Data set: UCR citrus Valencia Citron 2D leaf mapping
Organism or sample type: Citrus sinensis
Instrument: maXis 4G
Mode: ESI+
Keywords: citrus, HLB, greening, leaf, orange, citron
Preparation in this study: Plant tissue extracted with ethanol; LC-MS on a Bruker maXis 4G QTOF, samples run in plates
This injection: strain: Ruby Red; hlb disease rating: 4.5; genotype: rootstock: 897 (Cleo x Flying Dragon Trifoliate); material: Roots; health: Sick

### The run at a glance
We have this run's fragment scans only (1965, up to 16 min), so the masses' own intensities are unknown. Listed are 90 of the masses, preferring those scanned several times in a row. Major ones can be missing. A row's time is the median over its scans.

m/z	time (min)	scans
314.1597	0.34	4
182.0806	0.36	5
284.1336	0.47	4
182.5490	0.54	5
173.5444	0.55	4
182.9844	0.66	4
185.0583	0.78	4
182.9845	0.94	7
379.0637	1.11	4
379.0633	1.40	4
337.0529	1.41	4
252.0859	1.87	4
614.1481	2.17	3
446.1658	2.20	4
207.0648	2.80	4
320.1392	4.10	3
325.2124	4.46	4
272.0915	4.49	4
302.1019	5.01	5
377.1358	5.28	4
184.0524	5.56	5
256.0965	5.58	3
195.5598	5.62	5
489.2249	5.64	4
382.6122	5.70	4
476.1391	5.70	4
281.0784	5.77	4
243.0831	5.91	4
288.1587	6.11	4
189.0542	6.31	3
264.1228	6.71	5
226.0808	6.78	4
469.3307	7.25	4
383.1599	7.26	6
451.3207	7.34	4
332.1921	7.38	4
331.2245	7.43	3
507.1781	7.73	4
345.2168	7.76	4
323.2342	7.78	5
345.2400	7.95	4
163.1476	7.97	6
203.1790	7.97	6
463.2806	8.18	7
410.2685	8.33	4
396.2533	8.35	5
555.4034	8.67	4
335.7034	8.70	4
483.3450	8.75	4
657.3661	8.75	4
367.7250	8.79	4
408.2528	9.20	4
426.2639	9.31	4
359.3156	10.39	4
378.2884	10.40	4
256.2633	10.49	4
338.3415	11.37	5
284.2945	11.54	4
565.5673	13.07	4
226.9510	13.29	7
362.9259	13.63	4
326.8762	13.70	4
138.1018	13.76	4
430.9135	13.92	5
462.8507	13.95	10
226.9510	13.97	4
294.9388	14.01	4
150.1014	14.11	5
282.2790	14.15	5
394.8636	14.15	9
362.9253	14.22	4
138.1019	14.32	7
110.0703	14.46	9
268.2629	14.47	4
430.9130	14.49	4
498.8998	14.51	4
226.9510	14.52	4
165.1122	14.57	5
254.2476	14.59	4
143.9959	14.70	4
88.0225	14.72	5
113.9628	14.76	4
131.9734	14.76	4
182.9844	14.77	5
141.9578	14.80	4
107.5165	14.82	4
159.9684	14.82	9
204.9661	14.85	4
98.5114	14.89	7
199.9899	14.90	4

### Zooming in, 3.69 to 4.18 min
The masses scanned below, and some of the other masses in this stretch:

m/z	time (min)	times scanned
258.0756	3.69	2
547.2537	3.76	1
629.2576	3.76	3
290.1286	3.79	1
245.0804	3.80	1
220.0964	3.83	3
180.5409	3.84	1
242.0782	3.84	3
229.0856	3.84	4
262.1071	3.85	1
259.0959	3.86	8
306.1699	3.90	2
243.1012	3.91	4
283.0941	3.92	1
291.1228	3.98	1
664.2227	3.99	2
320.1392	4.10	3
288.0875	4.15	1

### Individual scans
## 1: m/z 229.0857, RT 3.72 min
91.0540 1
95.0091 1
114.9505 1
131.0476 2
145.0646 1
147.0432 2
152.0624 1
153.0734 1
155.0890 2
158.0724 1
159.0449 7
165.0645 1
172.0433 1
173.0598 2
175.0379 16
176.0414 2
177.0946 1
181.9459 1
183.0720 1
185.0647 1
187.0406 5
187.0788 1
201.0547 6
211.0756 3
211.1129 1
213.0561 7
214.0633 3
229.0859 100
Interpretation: Composition C14H13O3+; not identified further.
Annotated peaks:
  91.0540 C7H7+
  131.0476 C9H7O+ (loss of C5H6O2)
  145.0646 C10H9O+ (loss of C4H4O2)
  147.0432 C9H7O2+ (loss of C5H6O)
  159.0449 C10H7O2+ (loss of C4H6O)
  173.0598 C11H9O2+ (loss of C3H4O)
  175.0379 C10H7O3+ (loss of C4H6)
  201.0547 C12H9O3+ (loss of C2H4)
  211.0756 C14H11O2+ (loss of H2O)
  213.0561 C13H9O3+ (loss of CH4)
  229.0859 C14H13O3+ (precursor)

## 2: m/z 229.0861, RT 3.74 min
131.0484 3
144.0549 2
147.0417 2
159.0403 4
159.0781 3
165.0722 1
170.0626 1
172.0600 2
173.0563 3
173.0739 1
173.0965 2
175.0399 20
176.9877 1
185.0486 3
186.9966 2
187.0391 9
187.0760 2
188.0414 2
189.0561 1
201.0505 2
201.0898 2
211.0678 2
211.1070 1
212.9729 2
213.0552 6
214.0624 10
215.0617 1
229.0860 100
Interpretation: Ion C14H13O3+, likely [M+H]+ of C14H12O3; structure open.
Annotated peaks:
  131.0484 C9H7O+ (loss of C5H6O2)
  173.0965 C12H13O+ (loss of C2O2)
  175.0399 C10H7O3+ (loss of C4H6)
  187.0391 C11H7O3+ (loss of C3H6)
  187.0760 C12H11O2+ (loss of C2H2O)
  189.0561 C11H9O3+ (loss of C3H4)
  201.0898 C13H13O2+ (loss of CO)
  213.0552 C13H9O3+ (loss of CH4)
  229.0860 C14H13O3+ (precursor)
Chance of each structure for C14H12O3 [M+H]+:
  9% Seselin, CC1(C)C=Cc2c(ccc3ccc(=O)oc23)O1
  9% Xanthyletin, CC1(C)C=Cc2cc3ccc(=O)oc3cc2O1
  82% not listed

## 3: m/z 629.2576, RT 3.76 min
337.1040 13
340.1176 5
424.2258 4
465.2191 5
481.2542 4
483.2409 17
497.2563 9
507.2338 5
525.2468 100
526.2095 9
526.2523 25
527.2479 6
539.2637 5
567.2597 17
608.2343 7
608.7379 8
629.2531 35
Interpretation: Ion C31H42NaO12+, likely [M+Na]+ of C31H42O12; structure open.
Annotated peaks:
  497.2563 C29H37O7+
  567.2597 C30H40NaO9+ (loss of CH2O3)
  629.2531 C31H42NaO12+ (precursor)

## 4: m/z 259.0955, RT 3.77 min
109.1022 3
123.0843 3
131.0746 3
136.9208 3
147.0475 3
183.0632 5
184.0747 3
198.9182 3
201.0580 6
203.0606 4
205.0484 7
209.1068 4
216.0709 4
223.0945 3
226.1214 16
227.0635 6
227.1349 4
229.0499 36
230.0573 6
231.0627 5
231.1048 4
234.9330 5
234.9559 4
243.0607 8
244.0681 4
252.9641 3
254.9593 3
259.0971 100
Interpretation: Tentative composition C15H15O4+.

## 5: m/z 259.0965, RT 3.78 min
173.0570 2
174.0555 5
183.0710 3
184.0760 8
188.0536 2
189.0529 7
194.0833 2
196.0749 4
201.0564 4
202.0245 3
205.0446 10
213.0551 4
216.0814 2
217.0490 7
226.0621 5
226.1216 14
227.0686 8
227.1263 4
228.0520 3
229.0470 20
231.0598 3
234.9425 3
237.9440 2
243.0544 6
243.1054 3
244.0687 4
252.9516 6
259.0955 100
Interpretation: Precursor loses CH4O to 227.0686, C3H6 to 217.0490, C2H6O to 213.0551. No confident formula. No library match.

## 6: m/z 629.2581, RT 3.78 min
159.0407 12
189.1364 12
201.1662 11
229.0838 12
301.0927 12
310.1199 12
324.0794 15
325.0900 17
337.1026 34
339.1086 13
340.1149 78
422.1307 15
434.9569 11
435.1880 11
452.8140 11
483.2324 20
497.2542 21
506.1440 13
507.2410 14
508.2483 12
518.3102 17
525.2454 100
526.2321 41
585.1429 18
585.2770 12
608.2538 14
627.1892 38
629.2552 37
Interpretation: Tentative composition C31H42NaO12+. A better scan would help confirm this.
Annotated peaks:
  159.0407 C8H8NaO2+
  301.0927 C13H17O8+
  339.1086 C16H19O8+
  435.1880 C19H31O11+
  483.2324 C26H36NaO7+
  629.2552 C31H42NaO12+ (precursor)

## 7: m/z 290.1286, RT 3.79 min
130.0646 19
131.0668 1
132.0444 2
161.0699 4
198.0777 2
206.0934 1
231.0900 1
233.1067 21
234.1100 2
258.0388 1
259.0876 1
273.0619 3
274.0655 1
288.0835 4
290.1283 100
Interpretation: Ion C18H16N3O+, likely [M+H]+ of C18H15N3O; structure open.
Annotated peaks:
  130.0646 C9H8N+
  132.0444 C8H6NO+
  161.0699 C9H9N2O+
  231.0900 C16H11N2+ (loss of C2H5NO)
  233.1067 C16H13N2+ (loss of C2H3NO)
  259.0876 C17H11N2O+ (loss of CH5N)
  290.1283 C18H16N3O+ (precursor)

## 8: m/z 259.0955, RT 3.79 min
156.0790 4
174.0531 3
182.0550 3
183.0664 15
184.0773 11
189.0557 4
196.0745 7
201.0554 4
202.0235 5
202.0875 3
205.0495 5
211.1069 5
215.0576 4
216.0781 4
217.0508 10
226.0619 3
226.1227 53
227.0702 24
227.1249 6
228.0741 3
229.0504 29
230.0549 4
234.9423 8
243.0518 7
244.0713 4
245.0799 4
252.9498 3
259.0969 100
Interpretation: Ion C15H15O4+, likely [M+H]+ of C15H14O4; structure open.

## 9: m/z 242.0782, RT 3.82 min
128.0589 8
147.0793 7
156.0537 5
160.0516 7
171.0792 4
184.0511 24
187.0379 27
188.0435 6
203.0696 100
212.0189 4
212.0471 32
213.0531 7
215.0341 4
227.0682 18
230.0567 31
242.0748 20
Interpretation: Tentative composition C12H13NNaO3+. A better scan would help confirm this.
Annotated peaks:
  203.0696 C12H11O3+ (loss of H2NNa)

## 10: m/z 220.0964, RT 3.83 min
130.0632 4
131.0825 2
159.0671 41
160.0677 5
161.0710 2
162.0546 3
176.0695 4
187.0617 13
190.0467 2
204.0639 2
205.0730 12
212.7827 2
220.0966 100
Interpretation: Composition C12H14NO3+; not identified further.
Annotated peaks:
  162.0546 C9H8NO2+ (loss of C3H6O)
  176.0695 C10H10NO2+ (loss of C2H4O)
  204.0639 C11H10NO3+ (loss of CH4)
  220.0966 C12H14NO3+ (precursor)

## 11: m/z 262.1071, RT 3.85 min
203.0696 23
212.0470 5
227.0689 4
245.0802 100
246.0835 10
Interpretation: Composition C14H16NO4+; not identified further.
Annotated peaks:
  203.0696 C12H11O3+ (loss of C2H5NO)
  227.0689 C14H11O3+ (loss of H2O + NH3)
  245.0802 C14H13O4+ (loss of NH3)

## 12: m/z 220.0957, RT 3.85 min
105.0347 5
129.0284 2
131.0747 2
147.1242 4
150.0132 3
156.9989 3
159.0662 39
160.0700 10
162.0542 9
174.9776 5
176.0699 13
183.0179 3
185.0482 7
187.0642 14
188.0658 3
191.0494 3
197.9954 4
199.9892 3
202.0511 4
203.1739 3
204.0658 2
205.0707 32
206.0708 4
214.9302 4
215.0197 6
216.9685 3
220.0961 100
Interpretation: Composition C12H14NO3+; not identified further. A better scan would help confirm this.
Annotated peaks:
  105.0347 C7H5O+
  162.0542 C9H8NO2+ (loss of C3H6O)
  176.0699 C10H10NO2+ (loss of C2H4O)
  204.0658 C11H10NO3+ (loss of CH4)
  220.0961 C12H14NO3+ (precursor)

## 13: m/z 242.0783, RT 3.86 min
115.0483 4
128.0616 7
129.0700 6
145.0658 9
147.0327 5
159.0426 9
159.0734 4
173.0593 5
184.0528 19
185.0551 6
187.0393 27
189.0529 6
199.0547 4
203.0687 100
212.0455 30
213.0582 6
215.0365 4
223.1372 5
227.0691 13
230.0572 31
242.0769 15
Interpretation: Tentative composition C12H13NNaO3+. A better scan would help confirm this.
Annotated peaks:
  129.0700 C10H9+
  145.0658 C10H9O+ (loss of C2H4NNaO2)
  173.0593 C11H9O2+ (loss of CH4NNaO)
  187.0393 C11H7O3+
  242.0769 C12H13NNaO3+ (precursor)

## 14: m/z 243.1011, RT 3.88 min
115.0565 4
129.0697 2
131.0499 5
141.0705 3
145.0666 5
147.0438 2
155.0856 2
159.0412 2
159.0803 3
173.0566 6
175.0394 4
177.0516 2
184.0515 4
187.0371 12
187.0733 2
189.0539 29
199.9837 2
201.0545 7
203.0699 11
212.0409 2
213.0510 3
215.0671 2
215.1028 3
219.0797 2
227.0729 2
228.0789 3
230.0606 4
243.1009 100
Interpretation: Composition C15H15O3+; not identified further. Class: Coumarins and derivatives.
Annotated peaks:
  129.0697 C10H9+
  131.0499 C9H7O+
  141.0705 C11H9+
  147.0438 C9H7O2+ (loss of C6H8O)
  155.0856 C12H11+ (loss of C3H4O3)
  159.0803 C11H11O+ (loss of C4H4O2)
  175.0394 C10H7O3+ (loss of C5H8)
  187.0371 C11H7O3+ (loss of C4H8)
  189.0539 C11H9O3+ (loss of C4H6)
  201.0545 C12H9O3+ (loss of C3H6)
  203.0699 C12H11O3+ (loss of C3H4)
  243.1009 C15H15O3+ (precursor)

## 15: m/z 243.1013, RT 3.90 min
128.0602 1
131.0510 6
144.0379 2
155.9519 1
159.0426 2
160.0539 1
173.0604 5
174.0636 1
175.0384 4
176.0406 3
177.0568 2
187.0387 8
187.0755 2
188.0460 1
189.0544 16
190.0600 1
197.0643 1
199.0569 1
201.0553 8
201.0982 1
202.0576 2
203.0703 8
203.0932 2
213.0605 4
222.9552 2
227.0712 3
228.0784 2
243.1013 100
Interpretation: Composition C15H15O3+; not identified further.
Annotated peaks:
  159.0426 C10H7O2+ (loss of C5H8O)
  173.0604 C11H9O2+ (loss of C4H6O)
  175.0384 C10H7O3+ (loss of C5H8)
  187.0387 C11H7O3+ (loss of C4H8)
  187.0755 C12H11O2+ (loss of C3H4O)
  189.0544 C11H9O3+ (loss of C4H6)
  201.0553 C12H9O3+ (loss of C3H6)
  203.0703 C12H11O3+ (loss of C3H4)
  227.0712 C14H11O3+ (loss of CH4)
  243.1013 C15H15O3+ (precursor)

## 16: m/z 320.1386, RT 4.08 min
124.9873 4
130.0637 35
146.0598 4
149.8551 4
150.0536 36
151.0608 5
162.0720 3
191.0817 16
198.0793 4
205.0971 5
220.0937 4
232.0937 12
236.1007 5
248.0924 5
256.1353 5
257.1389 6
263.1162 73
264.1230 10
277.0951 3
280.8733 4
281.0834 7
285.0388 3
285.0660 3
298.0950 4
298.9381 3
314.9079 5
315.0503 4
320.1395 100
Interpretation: Ion C19H18N3O2+, likely [M+H]+ of C19H17N3O2; structure open.
Annotated peaks:
  130.0637 C9H8N+
  146.0598 C9H8NO+
  150.0536 C8H8NO2+
  191.0817 C10H11N2O2+
  205.0971 C11H13N2O2+
  263.1162 C17H15N2O+ (loss of C2H3NO)
  277.0951 C17H13N2O2+ (loss of C2H5N)
  320.1395 C19H18N3O2+ (precursor)

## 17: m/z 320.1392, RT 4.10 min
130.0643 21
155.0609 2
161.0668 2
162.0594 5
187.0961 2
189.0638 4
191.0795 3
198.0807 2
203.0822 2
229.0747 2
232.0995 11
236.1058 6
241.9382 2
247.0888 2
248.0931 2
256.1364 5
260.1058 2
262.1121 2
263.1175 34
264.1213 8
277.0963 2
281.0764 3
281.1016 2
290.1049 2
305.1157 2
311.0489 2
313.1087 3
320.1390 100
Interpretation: Ion C19H18N3O2+, likely [M+H]+ of C19H17N3O2; structure open.
Annotated peaks:
  130.0643 C9H8N+
  155.0609 C10H7N2+
  203.0822 C11H11N2O2+
  229.0747 C16H9N2+ (loss of C3H9NO2)
  236.1058 C16H14NO+ (loss of C3H4N2O)
  260.1058 C18H14NO+ (loss of CH4N2O)
  263.1175 C17H15N2O+ (loss of C2H3NO)
  277.0963 C17H13N2O2+ (loss of C2H5N)
  320.1390 C19H18N3O2+ (precursor)

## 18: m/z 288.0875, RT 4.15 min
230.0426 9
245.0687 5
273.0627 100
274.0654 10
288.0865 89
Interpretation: Ion C15H14NO5+, likely [M+H]+ of C15H13NO5; structure open.
Annotated peaks:
  230.0426 C12H8NO4+ (loss of C3H6O)
  288.0865 C15H14NO5+ (precursor)

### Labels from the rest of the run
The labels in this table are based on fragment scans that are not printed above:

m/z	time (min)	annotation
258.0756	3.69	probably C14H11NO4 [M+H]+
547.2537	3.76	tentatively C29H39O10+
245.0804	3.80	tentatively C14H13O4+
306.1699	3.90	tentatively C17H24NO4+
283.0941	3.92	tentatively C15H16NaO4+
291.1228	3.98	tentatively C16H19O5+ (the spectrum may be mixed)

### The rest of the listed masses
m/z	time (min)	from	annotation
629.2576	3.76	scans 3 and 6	probably C31H42O12 [M+Na]+
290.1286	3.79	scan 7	probably C18H15N3O [M+H]+
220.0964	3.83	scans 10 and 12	C12H14NO3+
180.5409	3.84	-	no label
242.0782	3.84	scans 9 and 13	tentatively C12H13NNaO3+
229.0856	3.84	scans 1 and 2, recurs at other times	probably C14H12O3 [M+H]+ (perhaps background, or a peak's tail)
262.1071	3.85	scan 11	C14H16NO4+
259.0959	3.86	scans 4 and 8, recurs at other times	probably C15H14O4 [M+H]+ (perhaps background, or a peak's tail)
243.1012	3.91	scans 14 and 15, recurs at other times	C15H15O3+ (perhaps background, or a peak's tail)
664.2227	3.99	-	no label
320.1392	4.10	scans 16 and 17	probably C19H17N3O2 [M+H]+
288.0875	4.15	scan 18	probably C15H13NO5 [M+H]+